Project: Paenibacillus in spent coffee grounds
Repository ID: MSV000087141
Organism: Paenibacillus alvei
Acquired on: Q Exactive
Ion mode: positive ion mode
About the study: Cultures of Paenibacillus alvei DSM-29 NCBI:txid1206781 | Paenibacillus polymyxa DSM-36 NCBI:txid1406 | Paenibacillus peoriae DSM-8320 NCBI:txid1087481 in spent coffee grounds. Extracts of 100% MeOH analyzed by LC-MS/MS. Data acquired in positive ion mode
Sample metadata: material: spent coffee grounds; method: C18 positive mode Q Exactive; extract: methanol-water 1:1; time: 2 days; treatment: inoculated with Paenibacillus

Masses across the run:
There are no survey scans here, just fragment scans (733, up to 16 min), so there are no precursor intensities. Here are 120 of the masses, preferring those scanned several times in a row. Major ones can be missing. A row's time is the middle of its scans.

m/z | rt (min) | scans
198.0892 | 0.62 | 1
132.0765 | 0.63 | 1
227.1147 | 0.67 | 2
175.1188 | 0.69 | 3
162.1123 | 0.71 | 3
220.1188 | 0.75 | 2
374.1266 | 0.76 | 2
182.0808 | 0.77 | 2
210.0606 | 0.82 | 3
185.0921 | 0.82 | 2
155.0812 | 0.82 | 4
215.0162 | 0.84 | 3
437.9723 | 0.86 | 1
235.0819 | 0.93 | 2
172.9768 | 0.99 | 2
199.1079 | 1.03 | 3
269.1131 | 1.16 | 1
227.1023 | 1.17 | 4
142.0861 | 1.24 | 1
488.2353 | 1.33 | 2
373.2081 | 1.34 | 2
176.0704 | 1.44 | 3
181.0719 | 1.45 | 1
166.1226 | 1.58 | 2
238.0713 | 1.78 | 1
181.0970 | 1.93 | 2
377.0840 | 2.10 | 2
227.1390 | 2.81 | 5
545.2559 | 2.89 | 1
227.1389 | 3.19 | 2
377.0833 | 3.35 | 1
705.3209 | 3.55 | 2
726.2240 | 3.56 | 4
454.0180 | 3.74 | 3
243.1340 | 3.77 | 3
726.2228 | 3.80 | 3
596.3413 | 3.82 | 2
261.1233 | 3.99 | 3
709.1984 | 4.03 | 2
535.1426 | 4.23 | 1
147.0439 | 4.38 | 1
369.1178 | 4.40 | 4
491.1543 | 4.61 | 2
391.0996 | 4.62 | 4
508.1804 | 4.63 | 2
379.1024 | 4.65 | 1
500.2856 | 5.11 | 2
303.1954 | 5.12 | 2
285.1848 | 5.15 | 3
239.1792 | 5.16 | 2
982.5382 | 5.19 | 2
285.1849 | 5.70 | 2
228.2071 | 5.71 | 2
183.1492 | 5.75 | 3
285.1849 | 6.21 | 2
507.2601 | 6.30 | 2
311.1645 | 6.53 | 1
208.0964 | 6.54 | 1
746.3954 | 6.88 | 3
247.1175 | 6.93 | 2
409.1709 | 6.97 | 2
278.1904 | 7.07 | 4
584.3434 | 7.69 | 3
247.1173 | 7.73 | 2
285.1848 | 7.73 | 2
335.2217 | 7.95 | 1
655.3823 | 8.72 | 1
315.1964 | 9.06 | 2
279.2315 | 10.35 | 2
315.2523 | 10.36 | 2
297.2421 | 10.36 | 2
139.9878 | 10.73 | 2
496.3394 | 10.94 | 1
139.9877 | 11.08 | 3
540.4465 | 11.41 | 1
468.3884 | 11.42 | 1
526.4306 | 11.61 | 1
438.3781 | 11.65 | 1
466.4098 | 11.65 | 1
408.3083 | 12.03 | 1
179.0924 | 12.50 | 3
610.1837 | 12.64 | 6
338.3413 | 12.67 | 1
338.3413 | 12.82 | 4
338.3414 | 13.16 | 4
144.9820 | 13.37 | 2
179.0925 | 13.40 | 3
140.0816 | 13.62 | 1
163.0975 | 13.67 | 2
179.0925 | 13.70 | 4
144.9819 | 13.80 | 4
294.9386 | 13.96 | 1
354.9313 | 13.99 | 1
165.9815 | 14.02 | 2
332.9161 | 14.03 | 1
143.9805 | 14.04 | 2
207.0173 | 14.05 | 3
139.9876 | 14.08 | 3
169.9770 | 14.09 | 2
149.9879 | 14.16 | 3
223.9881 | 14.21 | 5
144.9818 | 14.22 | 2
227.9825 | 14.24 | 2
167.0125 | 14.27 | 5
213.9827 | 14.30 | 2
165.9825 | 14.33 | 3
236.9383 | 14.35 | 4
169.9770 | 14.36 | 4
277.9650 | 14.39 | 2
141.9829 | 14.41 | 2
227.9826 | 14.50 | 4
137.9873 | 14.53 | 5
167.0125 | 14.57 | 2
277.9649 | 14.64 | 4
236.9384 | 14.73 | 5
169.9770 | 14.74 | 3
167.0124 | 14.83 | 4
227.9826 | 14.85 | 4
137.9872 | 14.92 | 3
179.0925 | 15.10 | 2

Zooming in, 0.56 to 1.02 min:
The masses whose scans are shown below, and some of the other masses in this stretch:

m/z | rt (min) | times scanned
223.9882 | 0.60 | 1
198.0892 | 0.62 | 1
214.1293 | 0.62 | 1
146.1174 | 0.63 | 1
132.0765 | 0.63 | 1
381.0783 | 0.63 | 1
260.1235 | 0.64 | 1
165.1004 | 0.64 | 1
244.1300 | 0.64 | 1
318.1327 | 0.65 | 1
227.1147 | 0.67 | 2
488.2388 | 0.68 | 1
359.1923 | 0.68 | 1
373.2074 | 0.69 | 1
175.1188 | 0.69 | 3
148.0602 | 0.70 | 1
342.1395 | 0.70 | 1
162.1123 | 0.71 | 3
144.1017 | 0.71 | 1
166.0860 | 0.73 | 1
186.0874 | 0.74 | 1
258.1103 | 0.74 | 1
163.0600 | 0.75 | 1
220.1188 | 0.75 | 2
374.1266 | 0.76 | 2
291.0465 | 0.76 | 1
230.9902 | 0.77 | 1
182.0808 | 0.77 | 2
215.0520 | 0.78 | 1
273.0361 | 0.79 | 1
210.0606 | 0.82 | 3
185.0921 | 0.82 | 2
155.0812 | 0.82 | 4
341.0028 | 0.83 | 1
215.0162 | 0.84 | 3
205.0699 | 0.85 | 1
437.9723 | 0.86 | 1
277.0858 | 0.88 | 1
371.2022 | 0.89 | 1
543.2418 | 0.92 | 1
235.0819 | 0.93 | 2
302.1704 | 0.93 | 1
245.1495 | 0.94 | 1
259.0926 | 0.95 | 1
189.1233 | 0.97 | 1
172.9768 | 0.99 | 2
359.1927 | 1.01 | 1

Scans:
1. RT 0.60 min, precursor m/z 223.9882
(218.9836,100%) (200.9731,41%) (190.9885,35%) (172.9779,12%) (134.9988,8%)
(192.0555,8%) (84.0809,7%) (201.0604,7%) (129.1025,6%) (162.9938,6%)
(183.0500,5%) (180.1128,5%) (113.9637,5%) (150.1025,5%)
Likely inorganic or metal-containing ion. (p = 0.80)

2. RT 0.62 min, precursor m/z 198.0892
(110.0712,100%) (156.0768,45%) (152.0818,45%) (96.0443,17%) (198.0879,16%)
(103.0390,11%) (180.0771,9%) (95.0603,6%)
Likely formula C8H11N3O3 ([M+H]+, ion C8H12N3O3+). (p = 0.91).
Fragment ions:
- 198.0879 precursor
- 180.0771 C8H10N3O2+ loss of H2O
- 156.0768 C6H10N3O2+ loss of C2H2O
- 152.0818 C7H10N3O+ loss of CH2O2
- 110.0712 C5H8N3+ loss of C3H4O3
- 103.0390 C4H7O3+ loss of C4H5N3
- 96.0443 C5H6NO+ loss of C3H6N2O2
- 95.0603 C5H7N2+ loss of C3H5NO3

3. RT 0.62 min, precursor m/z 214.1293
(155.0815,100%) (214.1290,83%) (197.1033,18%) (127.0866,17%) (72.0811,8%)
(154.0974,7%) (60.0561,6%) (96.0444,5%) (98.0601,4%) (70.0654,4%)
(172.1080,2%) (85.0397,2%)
Likely formula C8H15N5O2 ([M+H]+, ion C8H16N5O2+). (p = 0.98). Likely class: Carboxylic acids and derivatives.
Ranked candidates for C8H15N5O2 [M+H]+:
- 2-[3-[(2S)-3,6-dioxopiperazin-2-yl]propyl]guanidine, NC(N)=NCCCC1NC(=O)CNC1=O (40%)
- CNC(=O)C(CCCN=C(N)N)N=C=O (7%)
- other (53%)
Fragment ions:
- 214.1290 precursor
- 197.1033 C8H13N4O2+ loss of NH3
- 155.0815 C7H11N2O2+ loss of CH5N3
- 154.0974 C7H12N3O+ loss of CH4N2O
- 127.0866 C6H11N2O+ loss of C2H5N3O
- 98.0601 C5H8NO+ loss of C3H8N4O
- 96.0444 C5H6NO+ loss of C3H10N4O
- 72.0811 C4H10N+ loss of C4H6N4O2

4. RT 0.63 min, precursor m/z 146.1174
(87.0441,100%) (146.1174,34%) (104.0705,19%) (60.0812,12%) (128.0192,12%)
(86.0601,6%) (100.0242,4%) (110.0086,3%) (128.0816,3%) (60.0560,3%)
The ion is C7H16NO2+. (p = 1.00).
Fragment ions:
- 146.1174 precursor
- 104.0705 C4H10NO2+ loss of C3H6
- 87.0441 C4H7O2+ loss of C3H9N
- 86.0601 C4H8NO+ loss of C3H8O
- 60.0812 C3H10N+ loss of C4H6O2

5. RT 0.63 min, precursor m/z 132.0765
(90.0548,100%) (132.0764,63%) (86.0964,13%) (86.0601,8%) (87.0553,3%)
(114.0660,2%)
[M+H]+ of C4H9N3O2, probably Creatine, CN(CC(=O)O)C(=N)N. (p = 0.89).
Ranked candidates for C4H9N3O2 [M+H]+:
- Creatine, CN(CC(=O)O)C(=N)N (89%)
- other (11%)
Fragment ions:
- 132.0764 precursor
- 90.0548 C3H8NO2+ loss of CH2N2

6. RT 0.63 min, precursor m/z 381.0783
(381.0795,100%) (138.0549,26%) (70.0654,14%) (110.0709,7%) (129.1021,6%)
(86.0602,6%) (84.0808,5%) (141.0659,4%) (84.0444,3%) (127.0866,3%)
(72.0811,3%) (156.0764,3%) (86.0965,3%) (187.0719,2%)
Small ions: 156.0764 C6H10N3O2+, 141.0659 C6H9N2O2+, 138.0549 C7H8NO2+, 129.1021 C6H13N2O+, 127.0866 C6H11N2O+, 110.0709 C5H8N3+, 86.0965 C5H12N+, 86.0602 C4H8NO+, 84.0808 C5H10N+, 84.0444 C4H6NO+, 72.0811 C4H10N+, 70.0654 C4H8N+. Possible markers: 110.0709 (histidine immonium), 84.0808 (lysine or pipecolate immonium), 70.0654 (proline immonium).

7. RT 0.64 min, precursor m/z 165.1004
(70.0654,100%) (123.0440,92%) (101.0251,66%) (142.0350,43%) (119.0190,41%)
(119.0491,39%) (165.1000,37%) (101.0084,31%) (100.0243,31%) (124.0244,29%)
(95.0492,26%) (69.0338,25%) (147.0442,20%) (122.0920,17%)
Small ions: 95.0492 C6H7O+, 70.0654 C4H8N+, 69.0338 C4H5O+. Possible markers: 70.0654 (proline immonium).

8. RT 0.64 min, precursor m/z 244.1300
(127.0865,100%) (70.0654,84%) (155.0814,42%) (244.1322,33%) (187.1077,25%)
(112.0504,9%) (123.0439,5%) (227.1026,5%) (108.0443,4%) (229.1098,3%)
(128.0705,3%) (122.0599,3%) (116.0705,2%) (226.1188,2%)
Tentatively Gly-Pro-Ala, CC(NC(=O)C1CCCN1C(=O)CN)C(=O)O or a related isomer (C10H17N3O4, [M+H]+). (p = 0.65). Likely class: Polypeptides.
Fragment ions:
- 227.1026 C10H15N2O4+ loss of NH3
- 187.1077 C8H15N2O3+ loss of C2H3NO
- 155.0814 C7H11N2O2+ loss of C3H7NO2
- 127.0865 C6H11N2O+ loss of C4H7NO3
- 123.0439 C7H7O2+ loss of C3H11N3O2
- 112.0504 C4H6N3O+ loss of C6H12O3
- 70.0654 C4H8N+ loss of C6H10N2O4

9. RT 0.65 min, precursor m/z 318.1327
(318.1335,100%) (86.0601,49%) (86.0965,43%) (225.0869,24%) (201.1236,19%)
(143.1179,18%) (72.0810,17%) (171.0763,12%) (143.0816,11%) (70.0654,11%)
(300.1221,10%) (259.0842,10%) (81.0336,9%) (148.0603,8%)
Losses from the precursor: H2O to 300.1221. Small ions: 171.0763 C7H11N2O3+, 143.1179 C7H15N2O+, 143.0816 C6H11N2O2+, 86.0965 C5H12N+, 86.0601 C4H8NO+, 81.0336 C5H5O+, 72.0810 C4H10N+, 70.0654 C4H8N+. Possible markers: 86.0965 (leucine or isoleucine immonium), 70.0654 (proline immonium).

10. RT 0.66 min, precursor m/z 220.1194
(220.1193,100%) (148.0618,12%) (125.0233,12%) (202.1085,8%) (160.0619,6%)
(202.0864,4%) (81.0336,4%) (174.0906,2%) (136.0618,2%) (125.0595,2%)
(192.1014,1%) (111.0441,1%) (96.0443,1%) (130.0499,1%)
[M+H]+ of C10H13N5O, probably Zeatin, CC(=CCNc1nc[nH]c2ncnc1-2)CO. (p = 0.74). Likely class: Imidazopyrimidines.
Ranked candidates for C10H13N5O [M+H]+:
- Zeatin, CC(=CCNc1nc[nH]c2ncnc1-2)CO (74%)
- other (26%)
Fragment ions:
- 220.1193 precursor
- 202.1085 C10H12N5+ loss of H2O
- 174.0906 C9H10N4+•
- 160.0619 C7H6N5+ loss of C3H8O
- 148.0618 C6H6N5+ from *CNc1nc[nH]c2ncnc1-2
- 136.0618 C5H6N5+ protonated adenine
- 96.0443 C5H6NO+ loss of C5H8N4
- 81.0336 C5H5O+ loss of C5H9N5

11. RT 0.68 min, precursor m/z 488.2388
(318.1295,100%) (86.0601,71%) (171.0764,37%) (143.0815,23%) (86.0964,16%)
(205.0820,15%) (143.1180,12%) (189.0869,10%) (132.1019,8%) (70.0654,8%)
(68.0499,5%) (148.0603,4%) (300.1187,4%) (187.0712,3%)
Small ions: 171.0764 C7H11N2O3+, 143.1180 C7H15N2O+, 143.0815 C6H11N2O2+, 132.1019 C6H14NO2+, 86.0964 C5H12N+, 86.0601 C4H8NO+, 70.0654 C4H8N+, 68.0499 C4H6N+. Possible markers: 86.0964 (leucine or isoleucine immonium). Formula candidates: C25H34N3O7+, score 0.42.

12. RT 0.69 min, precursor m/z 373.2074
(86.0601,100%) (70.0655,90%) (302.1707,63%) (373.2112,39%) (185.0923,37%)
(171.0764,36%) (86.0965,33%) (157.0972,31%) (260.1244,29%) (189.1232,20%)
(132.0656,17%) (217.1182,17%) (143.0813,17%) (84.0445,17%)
Likely formula C16H28N4O6 ([M+H]+, ion C16H29N4O6+). (p = 0.95).
Fragment ions:
- 373.2112 precursor
- 302.1707 C13H24N3O5+ loss of C3H5NO
- 260.1244 C10H18N3O5+ loss of C6H11NO
- 217.1182 C9H17N2O4+ loss of C7H12N2O2
- 189.1232 C8H17N2O3+ loss of C8H12N2O3
- 185.0923 C8H13N2O3+ loss of C8H16N2O3
- 171.0764 C7H11N2O3+
- 157.0972 C7H13N2O2+
- 143.0813 C6H11N2O2+
- 132.0656 C5H10NO3+
- 86.0965 C5H12N+
- 86.0601 C4H8NO+
- 84.0445 C4H6NO+
- 70.0655 C4H8N+

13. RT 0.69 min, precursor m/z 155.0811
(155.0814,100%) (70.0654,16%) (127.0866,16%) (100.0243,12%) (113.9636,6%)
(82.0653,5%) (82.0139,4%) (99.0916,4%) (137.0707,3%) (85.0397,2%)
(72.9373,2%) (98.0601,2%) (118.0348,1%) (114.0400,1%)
The ion is C7H11N2O2+. May be an in-source fragment. (p = 1.00).
Fragment ions:
- 155.0814 precursor
- 137.0707 C7H9N2O+ loss of H2O
- 127.0866 C6H11N2O+ loss of CO
- 99.0916 C5H11N2+ loss of C2O2
- 98.0601 C5H8NO+ loss of C2H3NO
- 85.0397 C3H5N2O+ loss of C4H6O
- 82.0653 C5H8N+ loss of C2H3NO2
- 70.0654 C4H8N+ loss of C3H3NO2

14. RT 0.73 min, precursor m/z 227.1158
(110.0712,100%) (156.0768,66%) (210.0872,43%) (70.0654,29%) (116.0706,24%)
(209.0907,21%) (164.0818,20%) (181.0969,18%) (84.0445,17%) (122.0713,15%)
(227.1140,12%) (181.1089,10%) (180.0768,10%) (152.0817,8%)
Tentatively Carnosine, NCCC(=O)NC(Cc1cnc[nH]1)C(=O)O or a related isomer (C9H14N4O3, [M+H]+). (p = 0.56).
Ranked candidates for C9H14N4O3 [M+H]+:
- Carnosine, NCCC(=O)NC(Cc1cnc[nH]1)C(=O)O (27%)
- Alanylhistidine, CC(N)C(=O)NC(Cc1cnc[nH]1)C(=O)O (7%)
- other (66%)
Fragment ions:
- 227.1140 precursor
- 210.0872 C9H12N3O3+ loss of NH3
- 181.1089 C8H13N4O+ loss of CH2O2
- 180.0768 C8H10N3O2+ loss of CH5NO
- 164.0818 C8H10N3O+ loss of CH5NO2
- 156.0768 C6H10N3O2+ loss of C3H5NO
- 152.0817 C7H10N3O+ loss of C2H5NO2
- 122.0713 C6H8N3+ loss of C3H7NO3
- 116.0706 C5H10NO2+ loss of C4H5N3O
- 110.0712 C5H8N3+ loss of C4H7NO3
- 84.0445 C4H6NO+ loss of C5H9N3O2
- 70.0654 C4H8N+ loss of C5H7N3O3

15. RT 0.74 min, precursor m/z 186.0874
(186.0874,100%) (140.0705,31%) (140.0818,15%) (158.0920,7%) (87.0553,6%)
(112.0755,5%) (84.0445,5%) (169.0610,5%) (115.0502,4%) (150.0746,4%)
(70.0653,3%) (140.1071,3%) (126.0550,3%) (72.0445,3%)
The ion is C7H12N3O3+. (p = 0.97).
Fragment ions:
- 186.0874 precursor
- 169.0610 C7H9N2O3+ loss of NH3
- 158.0920 C6H12N3O2+ loss of CO
- 140.0818 C6H10N3O+ loss of CH2O2
- 126.0550 C6H8NO2+ loss of CH4N2O
- 115.0502 C4H7N2O2+ loss of C3H5NO
- 112.0755 C6H10NO+ loss of CH2N2O2
- 87.0553 C3H7N2O+ loss of C4H5NO2
- 84.0445 C4H6NO+ loss of C3H6N2O2
- 72.0445 C3H6NO+ loss of C4H6N2O2
- 70.0653 C4H8N+ loss of C3H4N2O3

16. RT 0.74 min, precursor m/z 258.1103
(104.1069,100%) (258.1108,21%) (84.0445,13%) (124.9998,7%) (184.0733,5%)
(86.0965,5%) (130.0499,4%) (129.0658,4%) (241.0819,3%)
Neutral formula C8H20NO6P ([M+H]+); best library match Glycero-3-phosphocholine, SMILES C[N+](C)(C)CCOP(=O)([O-])OCC(O)CO.
Fragment ions:
- 258.1108 precursor
- 184.0733 C5H15NO4P+ loss of C3H6O2
- 124.9998 C2H6O4P+ loss of C6H15NO2
- 104.1069 C5H14NO+ loss of C3H7O5P
- 86.0965 C5H12N+ loss of C3H9O6P

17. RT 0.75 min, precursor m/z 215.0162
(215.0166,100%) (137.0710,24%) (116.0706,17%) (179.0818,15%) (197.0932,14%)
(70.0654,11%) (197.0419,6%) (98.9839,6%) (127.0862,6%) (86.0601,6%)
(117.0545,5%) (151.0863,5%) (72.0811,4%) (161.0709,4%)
Likely inorganic or metal-containing ion. A better scan would help confirm this. (p = 0.78)

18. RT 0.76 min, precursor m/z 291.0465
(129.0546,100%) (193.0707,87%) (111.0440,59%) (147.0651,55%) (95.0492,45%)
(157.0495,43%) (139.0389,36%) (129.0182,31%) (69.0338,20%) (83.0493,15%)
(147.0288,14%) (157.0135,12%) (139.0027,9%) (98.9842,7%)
Likely formula C7H15O10P ([M+H]+, ion C7H16O10P+). (p = 0.73).
Ranked candidates for C7H15O10P [M+H]+:
- O=C(O)C(O)CC(O)C(O)C(O)COP(=O)(O)O (in silico) (15%)
- other (85%)
Fragment ions:
- 193.0707 C7H13O6+ loss of H3PO4
- 157.0495 C7H9O4+
- 157.0135 C6H5O5+
- 147.0651 C6H11O4+ loss of CH5O6P
- 147.0288 C5H7O5+
- 139.0389 C7H7O3+
- 129.0546 C6H9O3+
- 129.0182 C5H5O4+
- 111.0440 C6H7O2+
- 98.9842 H4O4P+ loss of C7H12O6
- 95.0492 C6H7O+
- 83.0493 C5H7O+
- 69.0338 C4H5O+

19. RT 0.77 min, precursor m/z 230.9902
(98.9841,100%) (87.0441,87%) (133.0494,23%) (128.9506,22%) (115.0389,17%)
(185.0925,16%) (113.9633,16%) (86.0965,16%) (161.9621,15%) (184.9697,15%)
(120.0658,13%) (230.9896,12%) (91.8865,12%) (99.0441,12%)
Unassigned.

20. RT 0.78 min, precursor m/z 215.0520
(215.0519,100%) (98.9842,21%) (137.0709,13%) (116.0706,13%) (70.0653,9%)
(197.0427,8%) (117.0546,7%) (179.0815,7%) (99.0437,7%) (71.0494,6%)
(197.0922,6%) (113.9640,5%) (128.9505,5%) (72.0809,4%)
Losses from the precursor: H2O to 197.0427. Small ions: 117.0546 C5H9O3+, 99.0437 C5H7O2+, 71.0494 C4H7O+.

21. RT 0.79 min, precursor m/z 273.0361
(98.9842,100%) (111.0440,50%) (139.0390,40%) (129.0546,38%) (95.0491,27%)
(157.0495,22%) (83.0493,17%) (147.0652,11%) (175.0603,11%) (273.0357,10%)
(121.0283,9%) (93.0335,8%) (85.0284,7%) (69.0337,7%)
Comes out with scan 18, and together they fit one molecule, C7H15O10P, as [M+H]+ there and [M+H-H2O]+ here. That would make the ion C7H14O9P+.
Fragment ions:
- 273.0357 precursor
- 175.0603 C7H11O5+ loss of H3PO4
- 147.0652 C6H11O4+ loss of CH3O5P
- 139.0390 C7H7O3+
- 129.0546 C6H9O3+ loss of CH5O6P
- 121.0283 C7H5O2+
- 111.0440 C6H7O2+
- 98.9842 H4O4P+ loss of C7H10O5
- 95.0491 C6H7O+
- 93.0335 C6H5O+
- 85.0284 C4H5O2+ loss of C3H9O7P
- 83.0493 C5H7O+ loss of C2H7O8P
- 69.0337 C4H5O+

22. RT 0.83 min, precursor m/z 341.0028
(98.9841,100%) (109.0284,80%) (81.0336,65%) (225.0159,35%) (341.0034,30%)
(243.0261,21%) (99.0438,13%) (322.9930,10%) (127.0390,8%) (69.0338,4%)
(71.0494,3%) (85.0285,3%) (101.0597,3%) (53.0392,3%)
Likely formula C6H14O12P2 ([M+H]+, ion C6H15O12P2+). (p = 0.98). Likely class: Organooxygen compounds.
Ranked candidates for C6H14O12P2 [M+H]+:
- 1,6-di-O-phosphono-fructose, O=C(COP(=O)(O)O)C(O)C(O)C(O)COP(=O)(O)O (16%)
- Fosfructose, O=P(O)(O)OCC1OC(O)(COP(=O)(O)O)C(O)C1O (14%)
- 1D-Myo-inositol 1,3-bisphosphate, O=P(O)(O)OC1C(O)C(O)C(O)C(OP(=O)(O)O)C1O (9%)
- Glucose-1,6-diphosphate, O=P(O)(O)OCC1OC(OP(=O)(O)O)C(O)C(O)C1O (7%)
- O=P(O)(O)OCC1OC(O)C(OP(=O)(O)O)C(O)C1O (in silico) (4%)
- other (50%)
Fragment ions:
- 341.0034 precursor
- 322.9930 C6H13O11P2+ loss of H2O
- 243.0261 C6H12O8P+ loss of H3PO4
- 127.0390 C6H7O3+
- 109.0284 C6H5O2+
- 99.0438 C5H7O2+
- 98.9841 H4O4P+
- 81.0336 C5H5O+
- 69.0338 C4H5O+

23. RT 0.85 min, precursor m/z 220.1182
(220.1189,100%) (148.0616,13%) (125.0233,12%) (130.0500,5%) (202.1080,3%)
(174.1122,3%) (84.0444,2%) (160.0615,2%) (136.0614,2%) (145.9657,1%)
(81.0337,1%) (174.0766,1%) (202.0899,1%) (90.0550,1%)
Tentatively Zeatin, CC(=CCNc1nc[nH]c2ncnc1-2)CO (C10H13N5O, [M+H]+). A better scan would help confirm this. (p = 0.63).
Ranked candidates for C10H13N5O [M+H]+:
- Zeatin, CC(=CCNc1nc[nH]c2ncnc1-2)CO (63%)
- other (37%)
Fragment ions:
- 220.1189 precursor
- 202.1080 C10H12N5+ loss of H2O
- 174.0766 C8H8N5+ loss of C2H6O
- 160.0615 C7H6N5+ loss of C3H8O
- 148.0616 C6H6N5+ loss of C4H8O
- 136.0614 C5H6N5+ loss of C5H8O
- 84.0444 C4H6NO+ loss of C6H8N4
- 81.0337 C5H5O+ loss of C5H9N5

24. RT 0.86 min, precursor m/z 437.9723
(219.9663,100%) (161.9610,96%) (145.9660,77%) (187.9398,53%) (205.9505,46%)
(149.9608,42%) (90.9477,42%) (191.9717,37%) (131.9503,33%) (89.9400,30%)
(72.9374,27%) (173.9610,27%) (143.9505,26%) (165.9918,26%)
Likely inorganic or metal-containing ion. (p = 0.80)

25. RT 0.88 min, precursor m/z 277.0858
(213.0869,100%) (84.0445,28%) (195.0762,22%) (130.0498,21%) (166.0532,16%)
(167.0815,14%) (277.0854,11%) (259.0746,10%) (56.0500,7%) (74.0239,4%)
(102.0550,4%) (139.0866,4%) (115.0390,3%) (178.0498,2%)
The ion is C10H17N2O5S+. (p = 1.00). Likely class: Carboxylic acids and derivatives.
Fragment ions:
- 277.0854 precursor
- 259.0746 C10H15N2O4S+ loss of H2O
- 213.0869 C9H13N2O4+ loss of CH4OS
- 195.0762 C9H11N2O3+
- 167.0815 C8H11N2O2+ loss of C2H6O3S
- 166.0532 C5H12NO3S+ loss of C5H5NO2
- 139.0866 C7H11N2O+ loss of C3H6O4S
- 130.0498 C5H8NO3+ loss of C5H9NO2S
- 102.0550 C4H8NO2+ loss of C6H9NO3S
- 84.0445 C4H6NO+ loss of C6H11NO4S
- 74.0239 C2H4NO2+
- 56.0500 C3H6N+

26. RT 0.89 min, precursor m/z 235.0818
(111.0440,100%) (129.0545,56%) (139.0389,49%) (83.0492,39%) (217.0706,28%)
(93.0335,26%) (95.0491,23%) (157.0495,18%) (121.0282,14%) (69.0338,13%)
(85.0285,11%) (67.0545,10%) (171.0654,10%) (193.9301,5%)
Likely formula C9H14O7 ([M+H]+, ion C9H15O7+). (p = 0.99). Likely class: Organooxygen compounds.
Ranked candidates for C9H14O7 [M+H]+:
- 3-acetyloxy-1,4,5-trihydroxycyclohexane-1-carboxylic acid, CC(=O)OC1CC(O)(C(=O)O)CC(O)C1O (in silico) (11%)
- other (89%)
Fragment ions:
- 217.0706 C9H13O6+ loss of H2O
- 171.0654 C8H11O4+ loss of CH2O2 + H2O
- 157.0495 C7H9O4+ loss of C2H6O3
- 139.0389 C7H7O3+
- 129.0545 C6H9O3+ loss of C3H6O4
- 121.0282 C7H5O2+
- 111.0440 C6H7O2+ loss of C3H8O5
- 95.0491 C6H7O+ loss of C3H8O6
- 93.0335 C6H5O+
- 85.0285 C4H5O2+ loss of C5H10O5
- 83.0492 C5H7O+ loss of C4H8O6
- 69.0338 C4H5O+ loss of C5H10O6
- 67.0545 C5H7+ loss of C4H8O7

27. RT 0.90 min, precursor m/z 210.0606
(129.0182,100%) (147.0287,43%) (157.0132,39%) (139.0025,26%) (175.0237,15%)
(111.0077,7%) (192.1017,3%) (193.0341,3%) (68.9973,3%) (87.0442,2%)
C6H8O7, seen as [M+NH4]+. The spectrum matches Citric acid, O=C(O)CC(O)(CC(=O)O)C(=O)O (MSI level 2).
Fragment ions:
- 193.0341 C6H9O7+ loss of NH3
- 175.0237 C6H7O6+ loss of H2O + NH3
- 157.0132 C6H5O5+ loss of 2 H2O + NH3
- 147.0287 C5H7O5+ loss of CH5NO2
- 129.0182 C5H5O4+
- 111.0077 C5H3O3+
- 68.9973 C3HO2+

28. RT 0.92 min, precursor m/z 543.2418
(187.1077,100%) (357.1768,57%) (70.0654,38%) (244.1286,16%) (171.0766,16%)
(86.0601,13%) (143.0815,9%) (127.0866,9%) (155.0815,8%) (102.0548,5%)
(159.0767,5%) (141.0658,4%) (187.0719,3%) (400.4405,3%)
Likely formula C22H34N6O10 ([M+H]+, ion C22H35N6O10+). (p = 0.92).
Ranked candidates for C22H34N6O10 [M+H]+:
- CC(NC(=O)C1CCCN1C(=O)CNC(=O)C1CC(O)CN1C(=O)C(CCC(=O)O)NC(=O)CN)C(=O)O (in silico) (19%)
- other (81%)
Fragment ions:
- 244.1286 C10H18N3O4+
- 187.1077 C8H15N2O3+
- 171.0766 C7H11N2O3+
- 159.0767 C6H11N2O3+
- 155.0815 C7H11N2O2+
- 143.0815 C6H11N2O2+
- 127.0866 C6H11N2O+
- 102.0548 C4H8NO2+
- 86.0601 C4H8NO+
- 70.0654 C4H8N+

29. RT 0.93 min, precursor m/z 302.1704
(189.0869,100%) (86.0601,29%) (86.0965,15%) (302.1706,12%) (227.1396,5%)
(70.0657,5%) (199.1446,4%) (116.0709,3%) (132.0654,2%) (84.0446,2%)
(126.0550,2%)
Likely formula C13H23N3O5 ([M+H]+, ion C13H24N3O5+). (p = 0.99). Likely class: Carboxylic acids and derivatives.
Ranked candidates for C13H23N3O5 [M+H]+:
- CC(C)CC(N)C(=O)N1CC(O)CC1C(=O)NCC(=O)O (in silico) (9%)
- CCC(C)C(N)C(=O)N1CC(O)CC1C(=O)NCC(=O)O (in silico) (6%)
- other (85%)
Fragment ions:
- 302.1706 precursor
- 227.1396 C11H19N2O3+ loss of C2H5NO2
- 199.1446 C10H19N2O2+ loss of C3H5NO3
- 189.0869 C7H13N2O4+ loss of C6H11NO
- 86.0965 C5H12N+
- 86.0601 C4H8NO+
- 70.0657 C4H8N+

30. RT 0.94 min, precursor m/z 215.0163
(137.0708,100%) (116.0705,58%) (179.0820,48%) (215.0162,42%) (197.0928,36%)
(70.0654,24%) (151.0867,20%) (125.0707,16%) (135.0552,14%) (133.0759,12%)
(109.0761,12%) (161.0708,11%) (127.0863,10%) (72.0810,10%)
Appears at about the same time as scan 27, and together they fit one molecule, C6H8O7, as [M+NH4]+ there and [M+Na]+ here. Without that clue: Likely inorganic or metal-containing ion. A better scan would help confirm this. (p = 0.78)

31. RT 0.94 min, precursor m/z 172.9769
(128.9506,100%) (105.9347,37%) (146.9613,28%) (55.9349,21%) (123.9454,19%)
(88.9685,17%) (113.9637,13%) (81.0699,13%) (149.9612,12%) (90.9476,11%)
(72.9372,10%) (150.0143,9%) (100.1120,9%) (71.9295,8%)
Likely inorganic or metal-containing ion. (p = 0.80)

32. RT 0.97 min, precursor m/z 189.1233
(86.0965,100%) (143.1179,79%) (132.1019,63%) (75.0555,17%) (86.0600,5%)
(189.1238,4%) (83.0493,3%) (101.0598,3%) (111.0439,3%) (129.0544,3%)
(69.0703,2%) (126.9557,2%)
Likely formula C8H16N2O3 ([M+H]+, ion C8H17N2O3+). (p = 0.97). Likely class: Carboxylic acids and derivatives.
Ranked candidates for C8H16N2O3 [M+H]+:
- Gly-Ile, CCC(C)C(NC(=O)CN)C(=O)O (15%)
- Gly-Leu, CC(C)CC(NC(=O)CN)C(=O)O (12%)
- other (73%)
Fragment ions:
- 189.1238 precursor
- 143.1179 C7H15N2O+ loss of CH2O2
- 132.1019 C6H14NO2+ loss of C2H3NO
- 86.0965 C5H12N+ loss of C3H5NO3
- 86.0600 C4H8NO+ loss of C4H9NO2
- 75.0555 C2H7N2O+ loss of C6H10O2

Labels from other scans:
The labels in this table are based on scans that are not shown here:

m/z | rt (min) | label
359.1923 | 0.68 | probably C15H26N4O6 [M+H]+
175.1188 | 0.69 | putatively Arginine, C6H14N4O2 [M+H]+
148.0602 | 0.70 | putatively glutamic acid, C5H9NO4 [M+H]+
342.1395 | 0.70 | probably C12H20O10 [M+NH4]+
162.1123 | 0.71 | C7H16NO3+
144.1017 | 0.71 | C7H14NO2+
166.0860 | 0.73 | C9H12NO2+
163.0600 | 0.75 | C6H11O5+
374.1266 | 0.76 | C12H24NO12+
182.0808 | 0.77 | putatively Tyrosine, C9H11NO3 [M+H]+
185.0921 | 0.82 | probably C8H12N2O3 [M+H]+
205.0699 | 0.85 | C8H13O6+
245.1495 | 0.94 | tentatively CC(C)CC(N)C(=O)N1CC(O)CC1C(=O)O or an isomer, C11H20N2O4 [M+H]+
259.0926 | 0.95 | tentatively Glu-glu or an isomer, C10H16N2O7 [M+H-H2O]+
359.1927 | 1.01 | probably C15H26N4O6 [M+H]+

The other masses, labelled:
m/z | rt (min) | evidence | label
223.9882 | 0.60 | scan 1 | probably an inorganic or metal-containing ion
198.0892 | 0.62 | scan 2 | probably C8H11N3O3 [M+H]+
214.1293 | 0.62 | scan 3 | probably C8H15N5O2 [M+H]+
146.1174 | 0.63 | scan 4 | C7H16NO2+
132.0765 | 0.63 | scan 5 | likely Creatine, C4H9N3O2 [M+H]+
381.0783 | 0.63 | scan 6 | no label
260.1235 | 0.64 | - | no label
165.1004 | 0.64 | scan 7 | no label
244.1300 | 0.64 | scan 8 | tentatively Gly-Pro-Ala or an isomer, C10H17N3O4 [M+H]+
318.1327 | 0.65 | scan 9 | no label
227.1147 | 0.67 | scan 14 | tentatively Carnosine or an isomer, C9H14N4O3 [M+H]+
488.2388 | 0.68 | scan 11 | no label
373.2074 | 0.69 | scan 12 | probably C16H28N4O6 [M+H]+
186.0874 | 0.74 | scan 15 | C7H12N3O3+
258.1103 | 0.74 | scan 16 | putatively Glycero-3-phosphocholine, C8H20NO6P [M+H]+
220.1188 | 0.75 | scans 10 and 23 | likely Zeatin, C10H13N5O [M+H]+
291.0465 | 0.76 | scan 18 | probably C7H15O10P [M+H]+
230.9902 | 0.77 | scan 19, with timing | probably [M+K]+ of the molecule that gives 210.0606 (putatively Citric acid)
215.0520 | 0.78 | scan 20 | no label
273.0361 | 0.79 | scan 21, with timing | probably [M+H-H2O]+ of the molecule that gives 291.0465 (C7H15O10P)
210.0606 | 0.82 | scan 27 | putatively Citric acid, C6H8O7 [M+NH4]+
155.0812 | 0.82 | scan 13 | C7H11N2O2+
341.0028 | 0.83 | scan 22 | probably C6H14O12P2 [M+H]+
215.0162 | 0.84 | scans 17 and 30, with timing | probably [M+Na]+ of the molecule that gives 210.0606 (putatively Citric acid)
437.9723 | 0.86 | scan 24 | probably an inorganic or metal-containing ion
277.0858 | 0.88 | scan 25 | C10H17N2O5S+
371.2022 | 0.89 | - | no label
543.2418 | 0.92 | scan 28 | probably C22H34N6O10 [M+H]+
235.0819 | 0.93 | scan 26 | probably C9H14O7 [M+H]+
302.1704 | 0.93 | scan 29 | probably C13H23N3O5 [M+H]+
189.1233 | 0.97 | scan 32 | probably C8H16N2O3 [M+H]+
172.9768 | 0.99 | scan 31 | probably an inorganic or metal-containing ion

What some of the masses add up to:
- At 0.76 min, 2 masses probably come from one molecule, C7H15O10P: 291.0465 [M+H]+ and 273.0361 [M+H-H2O]+.
- At 0.82 min, 3 masses probably come from one molecule, putatively Citric acid (C6H8O7): 210.0606 [M+NH4]+, 215.0162 [M+Na]+ and 230.9902 [M+K]+.